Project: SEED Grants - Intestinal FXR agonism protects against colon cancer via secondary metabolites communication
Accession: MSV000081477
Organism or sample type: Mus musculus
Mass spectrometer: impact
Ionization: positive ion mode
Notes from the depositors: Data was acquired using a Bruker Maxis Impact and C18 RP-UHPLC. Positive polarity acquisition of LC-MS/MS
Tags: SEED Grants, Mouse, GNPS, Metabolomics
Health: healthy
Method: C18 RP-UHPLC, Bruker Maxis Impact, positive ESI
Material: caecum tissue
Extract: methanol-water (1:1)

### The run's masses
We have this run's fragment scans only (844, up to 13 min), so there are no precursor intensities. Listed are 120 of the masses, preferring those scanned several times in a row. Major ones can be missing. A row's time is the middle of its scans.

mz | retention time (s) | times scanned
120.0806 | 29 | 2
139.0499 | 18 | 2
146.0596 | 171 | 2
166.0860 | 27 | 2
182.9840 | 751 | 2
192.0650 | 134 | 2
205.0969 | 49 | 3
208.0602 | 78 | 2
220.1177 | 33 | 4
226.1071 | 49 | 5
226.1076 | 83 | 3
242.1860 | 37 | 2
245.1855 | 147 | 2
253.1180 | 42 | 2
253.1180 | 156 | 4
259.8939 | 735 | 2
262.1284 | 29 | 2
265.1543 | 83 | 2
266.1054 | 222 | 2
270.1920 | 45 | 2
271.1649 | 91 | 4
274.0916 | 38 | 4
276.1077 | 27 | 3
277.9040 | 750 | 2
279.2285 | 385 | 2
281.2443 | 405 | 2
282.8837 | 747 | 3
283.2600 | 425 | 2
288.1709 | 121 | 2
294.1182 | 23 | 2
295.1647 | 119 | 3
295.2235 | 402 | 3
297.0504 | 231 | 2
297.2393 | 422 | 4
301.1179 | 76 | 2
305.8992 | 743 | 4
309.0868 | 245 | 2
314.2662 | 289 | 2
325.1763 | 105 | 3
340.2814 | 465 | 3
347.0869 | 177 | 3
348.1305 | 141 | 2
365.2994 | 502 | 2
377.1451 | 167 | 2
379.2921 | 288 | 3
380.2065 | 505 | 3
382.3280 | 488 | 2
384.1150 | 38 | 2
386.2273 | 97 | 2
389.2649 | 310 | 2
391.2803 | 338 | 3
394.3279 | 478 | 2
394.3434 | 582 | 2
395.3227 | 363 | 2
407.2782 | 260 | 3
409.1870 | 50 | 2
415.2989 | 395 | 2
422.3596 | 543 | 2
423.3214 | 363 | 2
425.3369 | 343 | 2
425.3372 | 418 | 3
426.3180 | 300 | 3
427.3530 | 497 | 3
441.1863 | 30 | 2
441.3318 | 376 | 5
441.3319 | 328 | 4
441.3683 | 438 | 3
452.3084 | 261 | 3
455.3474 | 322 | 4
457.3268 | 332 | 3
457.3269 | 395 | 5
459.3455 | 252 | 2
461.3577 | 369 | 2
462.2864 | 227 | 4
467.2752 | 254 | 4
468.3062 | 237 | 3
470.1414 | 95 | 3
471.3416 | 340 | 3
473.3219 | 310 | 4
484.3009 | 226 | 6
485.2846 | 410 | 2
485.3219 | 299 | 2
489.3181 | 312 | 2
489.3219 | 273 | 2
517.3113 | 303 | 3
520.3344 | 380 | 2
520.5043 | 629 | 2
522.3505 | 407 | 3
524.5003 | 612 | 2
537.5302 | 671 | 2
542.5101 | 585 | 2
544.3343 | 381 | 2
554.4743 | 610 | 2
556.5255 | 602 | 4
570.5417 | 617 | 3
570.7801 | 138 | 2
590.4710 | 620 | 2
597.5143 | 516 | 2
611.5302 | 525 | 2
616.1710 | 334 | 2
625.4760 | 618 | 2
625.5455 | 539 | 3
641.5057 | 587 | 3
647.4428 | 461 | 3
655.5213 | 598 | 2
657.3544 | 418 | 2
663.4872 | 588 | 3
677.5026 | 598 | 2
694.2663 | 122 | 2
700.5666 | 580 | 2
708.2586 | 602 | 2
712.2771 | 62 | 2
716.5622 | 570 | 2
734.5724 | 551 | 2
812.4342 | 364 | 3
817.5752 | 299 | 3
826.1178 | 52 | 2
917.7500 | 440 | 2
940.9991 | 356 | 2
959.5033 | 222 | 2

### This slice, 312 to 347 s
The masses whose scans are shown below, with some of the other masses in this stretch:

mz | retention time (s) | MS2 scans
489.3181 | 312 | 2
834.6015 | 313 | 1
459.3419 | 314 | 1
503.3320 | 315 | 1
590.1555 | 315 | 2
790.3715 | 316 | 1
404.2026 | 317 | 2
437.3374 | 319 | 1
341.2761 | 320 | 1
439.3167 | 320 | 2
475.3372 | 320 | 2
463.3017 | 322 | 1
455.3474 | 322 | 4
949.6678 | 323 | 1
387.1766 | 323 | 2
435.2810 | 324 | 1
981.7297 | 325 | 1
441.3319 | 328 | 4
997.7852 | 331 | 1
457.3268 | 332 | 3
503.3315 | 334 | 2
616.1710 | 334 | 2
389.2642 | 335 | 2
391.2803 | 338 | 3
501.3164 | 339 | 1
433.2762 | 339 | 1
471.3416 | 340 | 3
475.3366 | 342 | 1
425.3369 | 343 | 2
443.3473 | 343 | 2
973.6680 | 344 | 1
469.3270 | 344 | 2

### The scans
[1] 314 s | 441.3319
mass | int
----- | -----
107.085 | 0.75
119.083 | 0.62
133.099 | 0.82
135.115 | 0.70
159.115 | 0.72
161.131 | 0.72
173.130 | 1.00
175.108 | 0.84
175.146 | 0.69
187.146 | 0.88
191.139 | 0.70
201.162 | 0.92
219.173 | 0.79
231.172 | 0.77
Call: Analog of 9-acetyl-17-hydroxy-10,14-dimethyl-20-oxahexacyclo[11.9.0.0<2,10>.0<4,9>.0<14, 19>.0<19,21>]docosane (CC(=O)C12CCCCC1CC1C3CC4OC45CC(O)CCC5(C)C3CCC12C); mass difference +54.0470, +C4H6. Ion C29H45O3+, neutral C29H44O3. The link is tentative.
Assigned peaks: 107.085 C8H11+; 119.083 C9H11+; 133.099 C10H13+; 135.115 C10H15+; 159.115 C12H15+; 161.131 C12H17+; 173.130 C13H17+; 175.146 C13H19+; 187.146 C14H19+; 201.162 C15H21+; 231.172 C16H23O+

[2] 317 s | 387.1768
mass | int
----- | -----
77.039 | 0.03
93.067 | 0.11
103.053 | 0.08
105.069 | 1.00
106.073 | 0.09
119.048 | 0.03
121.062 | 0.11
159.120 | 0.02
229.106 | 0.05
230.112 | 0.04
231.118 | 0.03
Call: Ion C22H27O6+, likely [M+H]+ of C22H26O6; structure open. (p = 0.89).
Assigned peaks: 103.053 C8H7+; 105.069 C8H9+; 121.062 C8H9O+; 229.106 C11H17O5+
Structure candidates for C22H26O6 [M+H]+, most likely first: Cc1ccc(C2OC3COC(c4ccc(C)cc4)OC3C(C(O)CO)O2)cc1 (0.51); Cc1ccc(C2OCC(C3OC(c4ccc(C)cc4)OC3C(O)CO)O2)cc1 (0.05); Cc1ccc(C2OCC(C(O)C(O)C3COC(c4ccc(C)cc4)O3)O2)cc1 (0.04); none of these (0.40)

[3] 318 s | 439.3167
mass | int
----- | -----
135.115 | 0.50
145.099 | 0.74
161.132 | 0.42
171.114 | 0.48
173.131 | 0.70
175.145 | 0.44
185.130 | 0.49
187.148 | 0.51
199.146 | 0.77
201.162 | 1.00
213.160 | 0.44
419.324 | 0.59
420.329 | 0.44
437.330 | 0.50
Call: Ion formula probably C29H43O3+. (p = 0.89).
Assigned peaks: 135.115 C10H15+; 145.099 C11H13+; 161.132 C12H17+; 171.114 C13H15+; 173.131 C13H17+; 185.130 C14H17+; 187.148 C14H19+; 199.146 C15H19+; 201.162 C15H21+

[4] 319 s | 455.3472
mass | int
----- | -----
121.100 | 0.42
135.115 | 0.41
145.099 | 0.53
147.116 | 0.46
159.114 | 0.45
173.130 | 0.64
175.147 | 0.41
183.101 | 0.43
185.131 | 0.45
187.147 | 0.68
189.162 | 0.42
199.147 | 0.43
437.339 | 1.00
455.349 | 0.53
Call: Ion formula C30H47O3+; adduct and structure open. (p = 0.99).
Assigned peaks: 121.100 C9H13+; 135.115 C10H15+; 145.099 C11H13+; 147.116 C11H15+; 159.114 C12H15+; 173.130 C13H17+; 175.147 C13H19+; 183.101 C10H15O3+; 185.131 C14H17+; 187.147 C14H19+; 189.162 C14H21+; 199.147 C15H19+; 437.339 C30H45O2+; 455.349 C30H47O3+ (precursor)

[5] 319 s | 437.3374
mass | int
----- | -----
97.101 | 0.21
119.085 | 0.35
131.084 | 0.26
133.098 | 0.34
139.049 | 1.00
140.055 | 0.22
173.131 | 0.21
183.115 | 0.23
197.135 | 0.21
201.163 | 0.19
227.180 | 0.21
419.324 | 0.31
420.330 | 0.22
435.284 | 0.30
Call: Ion formula C30H45O2+; adduct and structure open. This ion alone may not settle the call. (p = 0.94).
Assigned peaks: 97.101 C7H13+; 119.085 C9H11+; 131.084 C10H11+; 173.131 C13H17+; 183.115 C14H15+; 201.163 C15H21+; 227.180 C17H23+; 419.324 C30H43O+

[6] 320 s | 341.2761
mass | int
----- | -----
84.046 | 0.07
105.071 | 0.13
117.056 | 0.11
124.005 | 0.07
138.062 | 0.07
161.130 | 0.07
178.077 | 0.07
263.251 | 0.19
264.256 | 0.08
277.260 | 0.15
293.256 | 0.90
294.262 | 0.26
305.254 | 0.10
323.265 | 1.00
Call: Ion formula probably C19H37N2O3+. A better scan would help confirm this. (p = 0.74).
Assigned peaks: 105.071 C8H9+; 161.130 C12H17+; 277.260 C18H33N2+; 293.256 C18H33N2O+; 305.254 C19H33N2O+; 323.265 C19H35N2O2+

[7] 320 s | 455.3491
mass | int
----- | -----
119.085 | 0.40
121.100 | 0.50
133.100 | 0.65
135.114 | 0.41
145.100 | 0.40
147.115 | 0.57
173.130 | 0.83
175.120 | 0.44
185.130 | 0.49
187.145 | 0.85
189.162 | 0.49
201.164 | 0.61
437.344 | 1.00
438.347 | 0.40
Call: Ion formula C30H47O3+; adduct and structure open. (p = 0.99).
Assigned peaks: 119.085 C9H11+; 121.100 C9H13+; 133.100 C10H13+; 145.100 C11H13+; 147.115 C11H15+; 173.130 C13H17+; 185.130 C14H17+; 189.162 C14H21+; 201.164 C15H21+; 437.344 C30H45O2+

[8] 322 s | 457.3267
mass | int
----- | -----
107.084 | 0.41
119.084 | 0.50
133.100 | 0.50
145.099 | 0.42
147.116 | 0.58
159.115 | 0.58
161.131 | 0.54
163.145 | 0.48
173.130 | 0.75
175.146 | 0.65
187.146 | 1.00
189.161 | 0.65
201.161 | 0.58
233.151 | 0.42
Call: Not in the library, but it fragments like a known compound (C=C(C)C1CCC2(C(=O)O)CCC3(C)C(CCC4C5(C)CCC(=O)C(C)(C)C5C(O)CC43C)C12) offset by -14.0157 = -CH2. Likely C29H44O4, observed as [M+H]+. Treat the relationship as a lead only.
Assigned peaks: 107.084 C8H11+; 119.084 C9H11+; 133.100 C10H13+; 145.099 C11H13+; 147.116 C11H15+; 159.115 C12H15+; 161.131 C12H17+; 163.145 C12H19+; 173.130 C13H17+; 175.146 C13H19+; 187.146 C14H19+; 189.161 C14H21+; 201.161 C15H21+

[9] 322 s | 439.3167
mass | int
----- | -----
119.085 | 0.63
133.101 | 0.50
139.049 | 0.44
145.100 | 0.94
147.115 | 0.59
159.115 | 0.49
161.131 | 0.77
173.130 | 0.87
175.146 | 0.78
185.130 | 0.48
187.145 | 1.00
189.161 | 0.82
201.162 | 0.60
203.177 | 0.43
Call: Ion formula probably C29H43O3+. (p = 0.87).
Assigned peaks: 119.085 C9H11+; 133.101 C10H13+; 145.100 C11H13+; 147.115 C11H15+; 159.115 C12H15+; 161.131 C12H17+; 173.130 C13H17+; 175.146 C13H19+; 185.130 C14H17+; 187.145 C14H19+; 189.161 C14H21+; 201.162 C15H21+; 203.177 C15H23+

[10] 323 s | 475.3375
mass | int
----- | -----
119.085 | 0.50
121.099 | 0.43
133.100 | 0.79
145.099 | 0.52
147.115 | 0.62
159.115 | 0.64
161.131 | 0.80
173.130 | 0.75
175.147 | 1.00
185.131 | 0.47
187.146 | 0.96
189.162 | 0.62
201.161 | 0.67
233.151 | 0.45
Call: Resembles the [M+H]+ spectrum of ilexgeninA (CC1CCC2(C(=O)O)CCC3(C)C(=CCC4C5(C)CCC(O)C(C)(C(=O)O)C5CCC43C)C2C1(C)O, m/z 503.3367); the precursor differs by -CO. Ion C29H47O5+, neutral C29H46O5. The scaffold is a hypothesis.
Assigned peaks: 119.085 C9H11+; 121.099 C9H13+; 133.100 C10H13+; 145.099 C11H13+; 147.115 C11H15+; 159.115 C12H15+; 161.131 C12H17+; 173.130 C13H17+; 175.147 C13H19+; 185.131 C14H17+; 187.146 C14H19+; 189.162 C14H21+; 201.161 C15H21+

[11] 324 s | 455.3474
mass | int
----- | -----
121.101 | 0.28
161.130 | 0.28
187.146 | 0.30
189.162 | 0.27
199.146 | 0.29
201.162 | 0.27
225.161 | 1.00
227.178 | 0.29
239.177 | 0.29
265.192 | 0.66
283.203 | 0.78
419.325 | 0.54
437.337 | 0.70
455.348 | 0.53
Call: Ion formula C30H47O3+; adduct and structure open. (p = 1.00).
Assigned peaks: 121.101 C9H13+; 187.146 C14H19+; 189.162 C14H21+; 199.146 C15H19+; 201.162 C15H21+; 225.161 C17H21+; 227.178 C17H23+; 239.177 C18H23+; 265.192 C20H25+; 283.203 C20H27O+; 419.325 C30H43O+; 437.337 C30H45O2+; 455.348 C30H47O3+ (precursor)

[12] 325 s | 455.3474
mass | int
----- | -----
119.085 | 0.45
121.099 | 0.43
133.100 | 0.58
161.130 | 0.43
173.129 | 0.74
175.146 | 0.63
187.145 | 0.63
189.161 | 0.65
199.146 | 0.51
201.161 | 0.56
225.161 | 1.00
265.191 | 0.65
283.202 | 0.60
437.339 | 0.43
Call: Ion formula C30H47O3+; adduct and structure open. (p = 1.00).
Assigned peaks: 119.085 C9H11+; 121.099 C9H13+; 133.100 C10H13+; 161.130 C12H17+; 175.146 C13H19+; 187.145 C14H19+; 189.161 C14H21+; 199.146 C15H19+; 201.161 C15H21+; 225.161 C17H21+; 265.191 C20H25+; 283.202 C20H27O+; 437.339 C30H45O2+

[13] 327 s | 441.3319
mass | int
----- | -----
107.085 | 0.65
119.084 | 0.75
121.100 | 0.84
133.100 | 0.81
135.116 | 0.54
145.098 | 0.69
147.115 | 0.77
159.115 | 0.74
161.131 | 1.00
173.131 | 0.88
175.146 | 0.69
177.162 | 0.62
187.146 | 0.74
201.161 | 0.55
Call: Ion formula C29H45O3+; adduct and structure open. A better scan would help confirm this. (p = 0.97).
Assigned peaks: 107.085 C8H11+; 119.084 C9H11+; 121.100 C9H13+; 133.100 C10H13+; 135.116 C10H15+; 147.115 C11H15+; 159.115 C12H15+; 161.131 C12H17+; 173.131 C13H17+; 175.146 C13H19+; 177.162 C13H21+; 187.146 C14H19+; 201.161 C15H21+

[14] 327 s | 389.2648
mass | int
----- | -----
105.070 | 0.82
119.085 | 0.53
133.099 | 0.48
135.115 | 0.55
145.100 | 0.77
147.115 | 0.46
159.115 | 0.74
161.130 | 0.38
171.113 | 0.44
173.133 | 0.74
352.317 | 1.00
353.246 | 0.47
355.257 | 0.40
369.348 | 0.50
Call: Ion formula C24H37O4+; adduct and structure open. (p = 0.99). Likely class: Steroids and steroid derivatives.
Assigned peaks: 105.070 C8H9+; 119.085 C9H11+; 133.099 C10H13+; 135.115 C10H15+; 145.100 C11H13+; 147.115 C11H15+; 159.115 C12H15+; 173.133 C13H17+; 353.246 C24H33O2+

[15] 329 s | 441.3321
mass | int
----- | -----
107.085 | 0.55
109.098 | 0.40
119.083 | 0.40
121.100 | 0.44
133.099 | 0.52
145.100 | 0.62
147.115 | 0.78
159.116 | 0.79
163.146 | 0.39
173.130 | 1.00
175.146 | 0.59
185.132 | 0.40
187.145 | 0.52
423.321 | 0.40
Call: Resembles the [M+H]+ spectrum of 9-acetyl-17-hydroxy-10,14-dimethyl-20-oxahexacyclo[11.9.0.0<2,10>.0<4,9>.0<14, 19>.0<19,21>]docosane (CC(=O)C12CCCCC1CC1C3CC4OC45CC(O)CCC5(C)C3CCC12C, m/z 387.2894); the precursor differs by +C4H6. That gives C29H44O3 ([M+H]+). The scaffold is a hypothesis.
Assigned peaks: 107.085 C8H11+; 121.100 C9H13+; 133.099 C10H13+; 145.100 C11H13+; 147.115 C11H15+; 159.116 C12H15+; 163.146 C12H19+; 173.130 C13H17+; 175.146 C13H19+; 185.132 C14H17+; 187.145 C14H19+; 423.321 C29H43O2+

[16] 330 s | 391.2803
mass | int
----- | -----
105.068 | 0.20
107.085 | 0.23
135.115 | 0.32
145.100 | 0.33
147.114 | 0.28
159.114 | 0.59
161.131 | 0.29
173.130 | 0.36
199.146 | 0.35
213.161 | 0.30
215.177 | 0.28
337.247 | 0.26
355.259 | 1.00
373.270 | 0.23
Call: Ion C24H39O4+, likely [M+H]+ of C24H38O4; structure open. (p = 0.79). Likely class: Steroids and steroid derivatives.
Assigned peaks: 105.068 C8H9+; 107.085 C8H11+; 135.115 C10H15+; 145.100 C11H13+; 159.114 C12H15+; 161.131 C12H17+; 199.146 C15H19+; 213.161 C16H21+; 215.177 C16H23+; 355.259 C24H35O2+; 373.270 C24H37O3+
Structure candidates, most likely first: CC(CCC(=O)O)C1CCC2C3CC(=O)C4CC(O)CCC4(C)C3CCC12C as [M+H]+ (0.16); 3beta,7beta-Dihydroxychol-5-en-24-oic Acid, CC(CCC(=O)O)C1CCC2C3C(O)C=C4CC(O)CCC4(C)C3CCC12C as [M+H]+ (0.06); Muricholic acid, CC(CCC(=O)O)C1CCC2C3C(O)C(O)C4CC(O)CCC4(C)C3CCC12C as [M+H-H2O]+ (0.04); 12alpha-hydroxy-3-oxo-5beta-cholan-24-oate, CC(CCC(=O)O)C1CCC2C3CCC4CC(=O)CCC4(C)C3CC(O)C12C as [M+H]+ (0.04); none of these (0.70)

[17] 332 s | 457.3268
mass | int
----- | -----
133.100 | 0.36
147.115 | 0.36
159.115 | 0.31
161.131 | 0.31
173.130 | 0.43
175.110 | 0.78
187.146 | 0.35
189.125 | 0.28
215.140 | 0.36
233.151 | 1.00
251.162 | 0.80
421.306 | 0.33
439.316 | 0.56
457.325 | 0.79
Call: Ion formula C29H45O4+; adduct and structure open. (p = 0.99).
Assigned peaks: 133.100 C10H13+; 147.115 C11H15+; 159.115 C12H15+; 161.131 C12H17+; 173.130 C13H17+; 175.110 C12H15O+; 187.146 C14H19+; 189.125 C13H17O+; 215.140 C15H19O+; 233.151 C15H21O2+; 251.162 C15H23O3+; 421.306 C29H41O2+; 439.316 C29H43O3+; 457.325 C29H45O4+ (precursor)

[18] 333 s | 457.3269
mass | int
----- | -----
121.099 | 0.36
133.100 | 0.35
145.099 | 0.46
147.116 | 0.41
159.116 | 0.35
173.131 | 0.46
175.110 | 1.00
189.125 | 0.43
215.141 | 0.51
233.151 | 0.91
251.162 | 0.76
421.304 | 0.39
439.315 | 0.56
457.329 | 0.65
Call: Ion formula C29H45O4+; adduct and structure open. (p = 0.99).
Assigned peaks: 121.099 C9H13+; 133.100 C10H13+; 145.099 C11H13+; 147.116 C11H15+; 159.116 C12H15+; 173.131 C13H17+; 175.110 C12H15O+; 189.125 C13H17O+; 215.141 C15H19O+; 233.151 C15H21O2+; 251.162 C15H23O3+; 421.304 C29H41O2+; 439.315 C29H43O3+; 457.329 C29H45O4+ (precursor)

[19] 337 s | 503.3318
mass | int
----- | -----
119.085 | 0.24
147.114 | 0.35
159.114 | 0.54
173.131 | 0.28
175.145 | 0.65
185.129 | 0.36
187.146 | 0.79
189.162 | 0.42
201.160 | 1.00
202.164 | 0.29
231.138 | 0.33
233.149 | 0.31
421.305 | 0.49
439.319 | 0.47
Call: Ion formula C30H47O6+; adduct and structure open. (p = 1.00). Likely class: Prenol lipids.
Assigned peaks: 119.085 C9H11+; 147.114 C11H15+; 159.114 C12H15+; 173.131 C13H17+; 175.145 C13H19+; 187.146 C14H19+; 189.162 C14H21+; 231.138 C15H19O2+; 421.305 C29H41O2+; 439.319 C29H43O3+

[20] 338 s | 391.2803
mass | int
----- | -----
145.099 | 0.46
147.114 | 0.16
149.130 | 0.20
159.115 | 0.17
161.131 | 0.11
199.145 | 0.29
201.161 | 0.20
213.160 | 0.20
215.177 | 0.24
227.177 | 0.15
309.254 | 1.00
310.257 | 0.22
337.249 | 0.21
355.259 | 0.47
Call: Tentatively 12-Ketolithocholic acid, CC(CCC(=O)O)C1CCC2C3CCC4CC(O)CCC4(C)C3CC(=O)C12C (C24H38O4, [M+H]+). (p = 0.56). Likely class: Steroids and steroid derivatives.
Assigned peaks: 145.099 C11H13+; 149.130 C11H17+; 159.115 C12H15+; 161.131 C12H17+; 199.145 C15H19+; 201.161 C15H21+; 213.160 C16H21+; 215.177 C16H23+; 227.177 C17H23+; 309.254 C23H33+; 337.249 C24H33O+; 355.259 C24H35O2+
Structure candidates for C24H38O4 [M+H]+, most likely first: 12-Ketolithocholic acid, CC(CCC(=O)O)C1CCC2C3CCC4CC(O)CCC4(C)C3CC(=O)C12C (0.56); CC(CC(O)C(=O)O)C1CCC2C3CCC4CCCCC4(C)C3CC(=O)C12C (0.05); 7beta-Hydroxy-12-oxo-5beta-cholan-24-oic Acid, CC(CCC(=O)O)C1CCC2C3C(O)CC4CCCCC4(C)C3CC(=O)C12C (0.04); none of these (0.35)

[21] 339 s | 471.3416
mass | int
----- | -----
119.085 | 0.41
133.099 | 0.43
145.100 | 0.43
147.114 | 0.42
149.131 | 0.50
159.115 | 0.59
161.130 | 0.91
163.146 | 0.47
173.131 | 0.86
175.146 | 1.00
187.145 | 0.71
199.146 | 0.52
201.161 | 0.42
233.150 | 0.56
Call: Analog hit: Bridgesigenin A | CC1(CO)CC2C3=CCC4C5(C)CCC(O)C(C)(C)C5CCC4(C)C3(C)C3CC2(CC1O)C(=O)O3 | [M+H]+ | delta -15.9949 | -O. That gives C30H46O4 ([M+H]+). The scaffold is a hypothesis.
Assigned peaks: 119.085 C9H11+; 133.099 C10H13+; 145.100 C11H13+; 147.114 C11H15+; 149.131 C11H17+; 159.115 C12H15+; 161.130 C12H17+; 163.146 C12H19+; 173.131 C13H17+; 175.146 C13H19+; 187.145 C14H19+; 199.146 C15H19+; 201.161 C15H21+; 233.150 C15H21O2+

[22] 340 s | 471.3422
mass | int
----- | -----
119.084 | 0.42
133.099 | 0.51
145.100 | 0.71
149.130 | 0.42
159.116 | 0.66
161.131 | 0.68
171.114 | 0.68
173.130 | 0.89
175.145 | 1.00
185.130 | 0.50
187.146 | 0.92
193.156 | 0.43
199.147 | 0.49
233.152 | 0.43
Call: Ion C30H47O4+, likely [M+H]+ of C30H46O4; structure open. (p = 0.93). Likely class: Prenol lipids.
Assigned peaks: 119.084 C9H11+; 133.099 C10H13+; 145.100 C11H13+; 159.116 C12H15+; 161.131 C12H17+; 171.114 C13H15+; 173.130 C13H17+; 185.130 C14H17+; 187.146 C14H19+; 193.156 C13H21O+; 199.147 C15H19+; 233.152 C15H21O2+

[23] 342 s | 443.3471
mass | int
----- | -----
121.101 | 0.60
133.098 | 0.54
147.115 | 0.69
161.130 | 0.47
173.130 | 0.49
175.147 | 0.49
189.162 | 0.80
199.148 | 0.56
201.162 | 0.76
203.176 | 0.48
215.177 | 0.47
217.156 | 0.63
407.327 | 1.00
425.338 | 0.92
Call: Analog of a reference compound (C=C(C)C1CCC2(C(=O)O)CCC3(C)C(CCC4C5(C)CCC(=O)C(C)(C)C5C(O)CC43C)C12); mass difference -27.9949, -CO. So [M+H]+ of C29H46O3. The scaffold is a hypothesis.
Assigned peaks: 121.101 C9H13+; 147.115 C11H15+; 161.130 C12H17+; 173.130 C13H17+; 175.147 C13H19+; 189.162 C14H21+; 199.148 C15H19+; 201.162 C15H21+; 203.176 C15H23+; 215.177 C16H23+; 217.156 C15H21O+; 407.327 C29H43O+; 425.338 C29H45O2+

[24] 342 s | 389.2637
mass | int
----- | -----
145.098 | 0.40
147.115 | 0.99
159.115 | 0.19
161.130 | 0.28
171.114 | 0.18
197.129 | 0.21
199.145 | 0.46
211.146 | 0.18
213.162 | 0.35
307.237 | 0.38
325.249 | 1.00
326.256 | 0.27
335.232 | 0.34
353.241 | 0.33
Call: Ion formula C24H37O4+; adduct and structure open. (p = 1.00). Likely class: Steroids and steroid derivatives.
Assigned peaks: 147.115 C11H15+; 159.115 C12H15+; 161.130 C12H17+; 171.114 C13H15+; 197.129 C15H17+; 199.145 C15H19+; 211.146 C16H19+; 213.162 C16H21+; 307.237 C23H31+; 325.249 C23H33O+; 335.232 C24H31O+

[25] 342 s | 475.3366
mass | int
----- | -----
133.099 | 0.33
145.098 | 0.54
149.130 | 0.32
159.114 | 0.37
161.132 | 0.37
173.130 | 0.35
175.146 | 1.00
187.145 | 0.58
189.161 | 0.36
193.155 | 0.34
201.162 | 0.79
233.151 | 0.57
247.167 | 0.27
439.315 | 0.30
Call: Ion C29H47O5+, likely [M+H]+ of C29H46O5; structure open. (p = 0.91). Likely class: Prenol lipids.
Assigned peaks: 133.099 C10H13+; 161.132 C12H17+; 173.130 C13H17+; 175.146 C13H19+; 187.145 C14H19+; 189.161 C14H21+; 201.162 C15H21+; 233.151 C15H21O2+; 247.167 C16H23O2+; 439.315 C29H43O3+

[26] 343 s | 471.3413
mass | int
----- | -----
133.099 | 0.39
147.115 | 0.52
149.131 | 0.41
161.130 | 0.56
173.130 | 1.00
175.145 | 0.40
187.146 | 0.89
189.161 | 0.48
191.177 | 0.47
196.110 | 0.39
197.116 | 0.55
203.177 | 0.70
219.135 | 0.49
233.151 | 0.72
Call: Ion C30H47O4+, likely [M+H]+ of C30H46O4; structure open. (p = 0.91).
Assigned peaks: 133.099 C10H13+; 147.115 C11H15+; 149.131 C11H17+; 161.130 C12H17+; 173.130 C13H17+; 175.145 C13H19+; 187.146 C14H19+; 189.161 C14H21+; 191.177 C14H23+; 197.116 C11H17O3+; 203.177 C15H23+; 219.135 C14H19O2+; 233.151 C15H21O2+
Structure candidates for C30H46O4 [M+H]+, most likely first: CC12CC3C4=CCC5C6(C)CCC(O)C(C)(C)C6CCC5(C)C4(C)CCC3(C)C(O)C1OC2=O (0.06); CC1(C)CC2=C3CCC4C5(C)CCC(O)C(C)(C)C5CCC4(C)C3(C)CC(O)C23CC1OC3=O (0.06); CC1(CO)CC2C3=CCC4C5(C)CCC(O)C(C)(C)C5CCC4(C)C3(C)CCC23CC1OC3=O (0.05); CC1(C)CCC23C(=O)OC(C2O)C2(C)C(=CCC4C5(C)CCC(O)C(C)(C)C5CCC42C)C3C1 (0.04); CC(=O)C1=C2CCC3C4(C)CCC(O)C(C)(C)C4CCC3(C)C2(C)CCC12CCC(C)OC2=O (0.04); none of these (0.75)

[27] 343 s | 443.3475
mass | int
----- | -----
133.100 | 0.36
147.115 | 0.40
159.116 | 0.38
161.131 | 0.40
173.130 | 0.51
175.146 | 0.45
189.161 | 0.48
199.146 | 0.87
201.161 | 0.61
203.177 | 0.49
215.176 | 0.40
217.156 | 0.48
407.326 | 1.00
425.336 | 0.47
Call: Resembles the [M+H]+ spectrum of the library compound (C=C(C)C1CCC2(C(=O)O)CCC3(C)C(CCC4C5(C)CCC(=O)C(C)(C)C5C(O)CC43C)C12, m/z 471.3469); the precursor differs by -CO. Likely C29H46O3, observed as [M+H]+. Treat the relationship as a lead only.
Assigned peaks: 133.100 C10H13+; 147.115 C11H15+; 159.116 C12H15+; 161.131 C12H17+; 173.130 C13H17+; 175.146 C13H19+; 189.161 C14H21+; 199.146 C15H19+; 201.161 C15H21+; 203.177 C15H23+; 215.176 C16H23+; 217.156 C15H21O+; 407.326 C29H43O+; 425.336 C29H45O2+

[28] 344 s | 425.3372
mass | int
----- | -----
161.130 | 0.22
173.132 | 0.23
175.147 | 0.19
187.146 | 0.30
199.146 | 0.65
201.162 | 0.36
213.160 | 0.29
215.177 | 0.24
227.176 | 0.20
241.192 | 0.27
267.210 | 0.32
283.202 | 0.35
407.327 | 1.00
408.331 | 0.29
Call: Elutes with scan 23, and together they fit one molecule, C29H46O3, as [M+H]+ there and [M+H-H2O]+ here. The ion is then C29H45O2+.
Assigned peaks: 161.130 C12H17+; 173.132 C13H17+; 175.147 C13H19+; 187.146 C14H19+; 199.146 C15H19+; 201.162 C15H21+; 215.177 C16H23+; 227.176 C17H23+; 241.192 C18H25+; 267.210 C20H27+; 283.202 C20H27O+; 407.327 C29H43O+

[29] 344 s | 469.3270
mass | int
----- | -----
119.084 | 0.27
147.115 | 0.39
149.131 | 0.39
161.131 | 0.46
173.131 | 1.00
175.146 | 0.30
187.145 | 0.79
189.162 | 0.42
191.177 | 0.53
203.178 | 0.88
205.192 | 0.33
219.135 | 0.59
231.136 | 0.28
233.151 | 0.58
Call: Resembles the [M+H-H2O]+ spectrum of 3-O-acetyl-11-hydroxy-beta-boswellic acid (CC(=O)OC1CCC2(C)C(CCC3(C)C2C(O)C=C2C4C(C)C(C)CCC4(C)CCC23C)C1(C)C(=O)O, m/z 497.3625); the precursor differs by -C2H4. Ion formula C30H45O4+. The link is tentative.
Assigned peaks: 119.084 C9H11+; 147.115 C11H15+; 149.131 C11H17+; 161.131 C12H17+; 173.131 C13H17+; 175.146 C13H19+; 187.145 C14H19+; 189.162 C14H21+; 191.177 C14H23+; 203.178 C15H23+; 205.192 C15H25+; 219.135 C14H19O2+; 231.136 C15H19O2+; 233.151 C15H21O2+

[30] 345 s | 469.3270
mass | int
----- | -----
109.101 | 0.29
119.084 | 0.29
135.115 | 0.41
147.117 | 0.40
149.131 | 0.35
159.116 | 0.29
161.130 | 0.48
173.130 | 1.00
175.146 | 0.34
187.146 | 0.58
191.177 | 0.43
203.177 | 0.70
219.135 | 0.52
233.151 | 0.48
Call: Ion formula C30H45O4+; adduct and structure open. (p = 1.00). Likely class: Prenol lipids.
Assigned peaks: 109.101 C8H13+; 119.084 C9H11+; 135.115 C10H15+; 147.117 C11H15+; 149.131 C11H17+; 159.116 C12H15+; 161.130 C12H17+; 173.130 C13H17+; 175.146 C13H19+; 187.146 C14H19+; 191.177 C14H23+; 203.177 C15H23+; 219.135 C14H19O2+; 233.151 C15H21O2+

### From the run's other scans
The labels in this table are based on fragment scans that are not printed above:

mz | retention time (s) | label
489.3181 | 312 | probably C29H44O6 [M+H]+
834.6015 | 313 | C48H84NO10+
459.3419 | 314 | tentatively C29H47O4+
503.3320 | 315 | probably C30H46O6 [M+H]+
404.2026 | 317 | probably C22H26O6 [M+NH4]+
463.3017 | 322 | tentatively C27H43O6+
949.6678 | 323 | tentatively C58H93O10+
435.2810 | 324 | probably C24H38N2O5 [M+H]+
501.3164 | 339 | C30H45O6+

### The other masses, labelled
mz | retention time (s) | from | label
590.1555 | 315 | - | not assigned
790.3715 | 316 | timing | probably [2M+NH4]+ of the molecule that gives 404.2026 (C22H26O6)
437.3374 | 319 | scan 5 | probably C30H45O2+
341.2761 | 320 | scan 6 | tentatively C19H37N2O3+
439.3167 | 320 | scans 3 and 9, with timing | probably [M+H-2H2O]+ of the molecule that gives 475.3372 (C29H46O5)
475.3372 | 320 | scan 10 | probably C29H46O5 [M+H]+
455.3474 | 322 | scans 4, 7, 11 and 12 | C30H47O3+
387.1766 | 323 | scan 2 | probably C22H26O6 [M+H]+
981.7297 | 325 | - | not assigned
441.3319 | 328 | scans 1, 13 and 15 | probably C29H44O3 [M+H]+
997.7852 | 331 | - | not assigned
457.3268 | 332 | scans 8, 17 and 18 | probably C29H44O4 [M+H]+
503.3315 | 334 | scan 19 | C30H47O6+
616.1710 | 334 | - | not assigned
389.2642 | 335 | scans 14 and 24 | C24H37O4+
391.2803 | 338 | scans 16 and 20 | tentatively 12-Ketolithocholic acid, C24H38O4 [M+H]+
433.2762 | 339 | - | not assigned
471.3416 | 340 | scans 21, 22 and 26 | probably C30H46O4 [M+H]+
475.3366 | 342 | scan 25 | probably C29H46O5 [M+H]+
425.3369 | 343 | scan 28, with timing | probably [M+H-H2O]+ of the molecule that gives 443.3473 (C29H46O3)
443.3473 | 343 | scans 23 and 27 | probably C29H46O3 [M+H]+
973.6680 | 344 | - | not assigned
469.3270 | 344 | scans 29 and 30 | C30H45O4+

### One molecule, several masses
- At 317 s, 2 masses probably come from one molecule, C22H26O6: 404.2026 [M+NH4]+ and 790.3715 [2M+NH4]+.
- At 320 s, 2 masses probably come from one molecule, C29H46O5: 475.3372 [M+H]+ and 439.3167 [M+H-2H2O]+.
- At 343 s, 2 masses probably come from one molecule, C29H46O3: 443.3473 [M+H]+ and 425.3369 [M+H-H2O]+.